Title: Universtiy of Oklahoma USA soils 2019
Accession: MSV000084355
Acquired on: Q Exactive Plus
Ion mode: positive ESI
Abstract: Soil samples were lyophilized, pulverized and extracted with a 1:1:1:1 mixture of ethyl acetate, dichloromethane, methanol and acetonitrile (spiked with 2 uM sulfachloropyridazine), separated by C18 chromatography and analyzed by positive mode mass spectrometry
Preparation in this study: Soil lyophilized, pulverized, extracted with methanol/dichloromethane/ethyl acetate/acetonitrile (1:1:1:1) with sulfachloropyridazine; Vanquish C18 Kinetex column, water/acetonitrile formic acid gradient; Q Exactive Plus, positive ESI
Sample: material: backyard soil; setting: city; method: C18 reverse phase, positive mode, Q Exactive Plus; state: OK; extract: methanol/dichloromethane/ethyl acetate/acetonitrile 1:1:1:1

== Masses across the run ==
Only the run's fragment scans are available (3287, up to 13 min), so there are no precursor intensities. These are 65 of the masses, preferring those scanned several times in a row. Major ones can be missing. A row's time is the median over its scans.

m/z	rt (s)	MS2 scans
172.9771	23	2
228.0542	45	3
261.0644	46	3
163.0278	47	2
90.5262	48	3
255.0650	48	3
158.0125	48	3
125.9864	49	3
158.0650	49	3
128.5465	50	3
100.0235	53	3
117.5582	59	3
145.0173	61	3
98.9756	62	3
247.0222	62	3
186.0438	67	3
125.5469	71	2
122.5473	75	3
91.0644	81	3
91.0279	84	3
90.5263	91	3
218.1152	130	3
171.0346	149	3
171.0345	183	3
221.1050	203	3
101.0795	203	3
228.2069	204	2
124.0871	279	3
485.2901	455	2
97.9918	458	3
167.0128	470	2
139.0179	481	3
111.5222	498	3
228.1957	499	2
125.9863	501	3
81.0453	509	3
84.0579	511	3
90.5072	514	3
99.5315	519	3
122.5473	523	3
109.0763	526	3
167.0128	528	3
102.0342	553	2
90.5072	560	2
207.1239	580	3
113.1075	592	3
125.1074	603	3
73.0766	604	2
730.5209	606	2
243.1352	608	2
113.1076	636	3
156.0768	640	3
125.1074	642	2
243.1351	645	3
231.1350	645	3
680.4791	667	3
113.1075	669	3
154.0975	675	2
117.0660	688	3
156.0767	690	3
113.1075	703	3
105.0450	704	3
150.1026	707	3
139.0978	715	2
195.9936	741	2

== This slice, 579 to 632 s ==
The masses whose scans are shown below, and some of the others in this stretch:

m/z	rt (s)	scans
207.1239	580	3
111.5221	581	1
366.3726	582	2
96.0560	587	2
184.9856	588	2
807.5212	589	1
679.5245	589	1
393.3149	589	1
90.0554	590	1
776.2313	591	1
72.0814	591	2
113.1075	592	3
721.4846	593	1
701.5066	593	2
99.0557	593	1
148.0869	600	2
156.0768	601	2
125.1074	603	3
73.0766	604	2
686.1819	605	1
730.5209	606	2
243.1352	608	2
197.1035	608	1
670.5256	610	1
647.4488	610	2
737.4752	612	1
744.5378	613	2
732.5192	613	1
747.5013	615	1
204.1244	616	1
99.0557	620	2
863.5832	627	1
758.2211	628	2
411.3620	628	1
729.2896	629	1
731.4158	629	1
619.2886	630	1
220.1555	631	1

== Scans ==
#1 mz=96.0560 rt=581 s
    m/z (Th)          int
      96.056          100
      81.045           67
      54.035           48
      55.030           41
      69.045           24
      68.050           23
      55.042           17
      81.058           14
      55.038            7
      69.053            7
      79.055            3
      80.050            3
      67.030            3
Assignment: Ion formula probably C4H6N3+.
Annotated peaks:
- 96.056: C4H6N3+ (precursor)
- 69.045: C3H5N2+ loss of HCN
- 55.030: C2H3N2+ loss of C2H3N
- 54.035: C3H4N+ loss of CH2N2
Ranked candidates for C4H5N3 [M+H]+:
- 0.14 2-aminopyrimidine, Nc1ncccn1
- 0.86 other

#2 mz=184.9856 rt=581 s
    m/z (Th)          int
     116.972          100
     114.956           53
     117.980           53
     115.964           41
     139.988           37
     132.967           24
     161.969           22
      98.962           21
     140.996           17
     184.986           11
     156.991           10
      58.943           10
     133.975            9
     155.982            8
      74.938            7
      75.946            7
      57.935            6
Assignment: Reads as inorganic or metal-containing ion.

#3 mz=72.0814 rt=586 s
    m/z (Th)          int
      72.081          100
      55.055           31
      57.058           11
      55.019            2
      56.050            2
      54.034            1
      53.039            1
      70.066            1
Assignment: Likely formula C4H9N ([M+H]+, ion C4H10N+).
Annotated peaks:
- 72.081: C4H10N+ (precursor)
- 56.050: C3H6N+ loss of CH4
- 55.055: C4H7+ loss of NH3
Ranked candidates:
- 0.42 Pyrrolidine, C1CCNC1 as [M+H]+
- 0.05 1-amino-2-methylpropan-2-ol, CC(C)(O)CN as [M+H-H2O]+
- 0.53 other

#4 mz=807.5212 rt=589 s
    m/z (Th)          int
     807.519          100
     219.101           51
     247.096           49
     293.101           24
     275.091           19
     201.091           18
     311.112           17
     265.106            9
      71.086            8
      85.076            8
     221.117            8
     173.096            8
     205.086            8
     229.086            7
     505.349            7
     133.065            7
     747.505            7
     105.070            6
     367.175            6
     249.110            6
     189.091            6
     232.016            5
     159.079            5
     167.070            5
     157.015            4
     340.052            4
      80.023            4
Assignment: By mass alone: 105.070 C8H9+, 85.076 C4H9N2+, 71.086 C5H11+. No formula scored well. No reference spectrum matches.

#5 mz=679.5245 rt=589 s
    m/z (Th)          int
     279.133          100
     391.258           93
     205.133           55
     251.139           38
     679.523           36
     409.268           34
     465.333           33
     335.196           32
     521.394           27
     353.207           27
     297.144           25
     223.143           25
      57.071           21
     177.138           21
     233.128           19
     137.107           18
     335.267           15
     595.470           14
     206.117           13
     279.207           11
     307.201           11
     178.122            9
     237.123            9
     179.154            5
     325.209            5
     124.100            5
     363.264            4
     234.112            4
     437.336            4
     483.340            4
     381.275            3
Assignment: By mass alone: 137.107 C8H13N2+, 57.071 C4H9+. Candidate ion formulas, none certain: C39H71N2O7+ 0.10. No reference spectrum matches.

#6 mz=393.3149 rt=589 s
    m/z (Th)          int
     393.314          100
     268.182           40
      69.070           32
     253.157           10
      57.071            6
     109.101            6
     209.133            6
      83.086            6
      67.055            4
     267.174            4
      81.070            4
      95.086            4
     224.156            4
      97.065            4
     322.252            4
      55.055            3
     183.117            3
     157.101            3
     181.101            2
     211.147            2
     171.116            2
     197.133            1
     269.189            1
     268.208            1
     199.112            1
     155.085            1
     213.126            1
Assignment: Tentatively Ergosta-4,6,8(14),22-tetraen-3-one, CC(C)C(C)C=CC(C)C1CCC2=C3C=CC4=CC(=O)CCC4(C)C3CCC21C (C28H40O, [M+H]+).
Annotated peaks:
- 393.314: C28H41O+ (precursor)
- 268.182: C19H24O+•
- 267.174: C19H23O+
- 224.156: C17H20+•
- 211.147: C16H19+
- 209.133: C16H17+
- 183.117: C14H15+
- 181.101: C14H13+
- 171.116: C13H15+
- 157.101: C12H13+
- 109.101: C8H13+
- 97.065: C6H9O+
- 95.086: C7H11+
- 83.086: C6H11+
- 81.070: C6H9+
- 69.070: C5H9+
- 67.055: C5H7+
- 57.071: C4H9+
- 55.055: C4H7+
Ranked candidates for C28H40O [M+H]+:
- 0.66 Ergosta-4,6,8(14),22-tetraen-3-one, CC(C)C(C)C=CC(C)C1CCC2=C3C=CC4=CC(=O)CCC4(C)C3CCC21C
- 0.34 other

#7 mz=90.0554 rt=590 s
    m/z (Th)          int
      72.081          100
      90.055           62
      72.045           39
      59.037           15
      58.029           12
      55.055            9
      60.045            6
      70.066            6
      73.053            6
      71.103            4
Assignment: Ion formula probably C3H8NO2+.

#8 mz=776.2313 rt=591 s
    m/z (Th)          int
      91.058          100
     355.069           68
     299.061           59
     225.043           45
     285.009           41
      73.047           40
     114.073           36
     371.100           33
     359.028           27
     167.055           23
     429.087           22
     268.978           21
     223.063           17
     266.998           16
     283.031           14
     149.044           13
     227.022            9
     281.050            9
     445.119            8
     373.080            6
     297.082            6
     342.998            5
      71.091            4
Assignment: Reads as siloxane background ion.

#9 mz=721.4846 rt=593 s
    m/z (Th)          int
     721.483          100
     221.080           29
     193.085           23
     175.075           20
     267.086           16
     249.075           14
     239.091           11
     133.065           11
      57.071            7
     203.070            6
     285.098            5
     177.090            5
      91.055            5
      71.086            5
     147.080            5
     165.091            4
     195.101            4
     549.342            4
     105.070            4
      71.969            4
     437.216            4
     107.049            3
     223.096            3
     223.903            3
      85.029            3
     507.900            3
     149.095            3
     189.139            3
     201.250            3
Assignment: By mass alone: 105.070 C8H9+, 91.055 C7H7+, 85.029 C4H5O2+, 71.086 C5H11+, 57.071 C4H9+. Candidate ion formulas, none certain: C41H70O8P+ 0.09. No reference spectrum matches.

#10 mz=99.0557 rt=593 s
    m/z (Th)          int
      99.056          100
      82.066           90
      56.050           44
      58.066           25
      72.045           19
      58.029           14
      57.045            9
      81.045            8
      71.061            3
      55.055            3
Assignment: Likely formula C4H6N2O ([M+H]+, ion C4H7N2O+).

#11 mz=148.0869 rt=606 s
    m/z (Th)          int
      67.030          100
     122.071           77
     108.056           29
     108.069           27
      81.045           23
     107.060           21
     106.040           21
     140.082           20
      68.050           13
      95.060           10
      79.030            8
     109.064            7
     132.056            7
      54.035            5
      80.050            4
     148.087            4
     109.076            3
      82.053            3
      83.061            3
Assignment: Ion formula probably C8H10N3+.
Annotated peaks:
- 148.087: C8H10N3+ (precursor)
- 132.056: C7H6N3+ loss of CH4
- 122.071: C6H8N3+ loss of C2H2
- 108.069: C6H8N2+•
- 108.056: C5H6N3+ loss of C3H4
- 107.060: C6H7N2+ loss of C2H3N
- 106.040: C5H4N3+ loss of C3H6
- 95.060: C5H7N2+ loss of C3H3N
- 81.045: C4H5N2+ loss of C4H5N
- 80.050: C5H6N+ loss of C3H4N2
- 79.030: C4H3N2+ loss of C4H7N
- 68.050: C4H6N+ loss of C4H4N2
- 67.030: C3H3N2+ loss of C5H7N
- 54.035: C3H4N+ loss of C5H6N2

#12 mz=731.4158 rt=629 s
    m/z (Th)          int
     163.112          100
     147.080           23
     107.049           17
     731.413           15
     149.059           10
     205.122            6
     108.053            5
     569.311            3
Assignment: Candidate ion formulas, none certain: C44H59O9+ 0.25. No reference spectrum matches.

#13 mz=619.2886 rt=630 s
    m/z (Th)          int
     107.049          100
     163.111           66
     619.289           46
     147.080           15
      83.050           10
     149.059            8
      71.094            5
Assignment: By mass alone: 83.050 C5H7O+. Candidate ion formulas, none certain: C34H44NaO9+ 0.30; C36H43O9+ 0.16. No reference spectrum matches.

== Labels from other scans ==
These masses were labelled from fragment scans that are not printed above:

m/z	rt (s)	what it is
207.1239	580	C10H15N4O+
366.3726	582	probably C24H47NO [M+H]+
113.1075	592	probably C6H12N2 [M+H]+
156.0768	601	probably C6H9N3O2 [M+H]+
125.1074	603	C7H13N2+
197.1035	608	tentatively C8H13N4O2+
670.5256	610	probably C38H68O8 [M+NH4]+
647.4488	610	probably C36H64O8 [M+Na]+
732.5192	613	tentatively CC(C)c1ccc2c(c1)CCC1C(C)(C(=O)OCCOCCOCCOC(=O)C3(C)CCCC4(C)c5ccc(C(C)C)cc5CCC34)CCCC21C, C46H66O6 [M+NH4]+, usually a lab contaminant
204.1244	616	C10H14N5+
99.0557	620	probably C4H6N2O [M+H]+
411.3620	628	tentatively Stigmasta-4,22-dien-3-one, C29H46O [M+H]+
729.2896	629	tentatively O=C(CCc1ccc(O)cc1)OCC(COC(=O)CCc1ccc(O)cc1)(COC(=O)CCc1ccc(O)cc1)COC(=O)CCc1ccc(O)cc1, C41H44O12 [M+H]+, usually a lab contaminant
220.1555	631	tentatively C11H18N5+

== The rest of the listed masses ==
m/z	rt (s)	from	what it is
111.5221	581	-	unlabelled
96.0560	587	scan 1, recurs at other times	tentatively C4H6N3+ (perhaps background, or a peak's tail)
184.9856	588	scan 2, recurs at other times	probably an inorganic or metal-containing ion (perhaps background, or a peak's tail)
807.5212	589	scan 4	unlabelled
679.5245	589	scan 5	unlabelled
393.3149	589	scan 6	tentatively Ergosta-4,6,8(14),22-tetraen-3-one, C28H40O [M+H]+
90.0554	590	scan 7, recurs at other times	tentatively C3H8NO2+ (perhaps background, or a peak's tail)
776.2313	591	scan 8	probably a siloxane background ion
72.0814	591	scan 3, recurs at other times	probably C4H9N [M+H]+ (perhaps background, or a peak's tail)
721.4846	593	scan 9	unlabelled
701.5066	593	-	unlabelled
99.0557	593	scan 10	probably C4H6N2O [M+H]+
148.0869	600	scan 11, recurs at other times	tentatively C8H10N3+ (perhaps background, or a peak's tail)
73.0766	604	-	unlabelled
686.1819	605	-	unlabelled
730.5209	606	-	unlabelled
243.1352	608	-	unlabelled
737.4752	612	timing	probably [M+Na]+ of the molecule that gives 732.5192 (C46H66O6), usually a lab contaminant
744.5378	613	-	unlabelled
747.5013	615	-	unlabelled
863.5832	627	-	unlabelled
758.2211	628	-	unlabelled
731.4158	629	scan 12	unlabelled
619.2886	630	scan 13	unlabelled

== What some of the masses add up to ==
- At 613 s, 2 masses probably come from one molecule, tentatively CC(C)c1ccc2c(c1)CCC1C(C)(C(=O)OCCOCCOCCOC(=O)C3(C)CCCC4(C)c5ccc(C(C)C)cc5CCC34)CCCC21C (C46H66O6), usually a lab contaminant: 732.5192 [M+NH4]+ and 737.4752 [M+Na]+.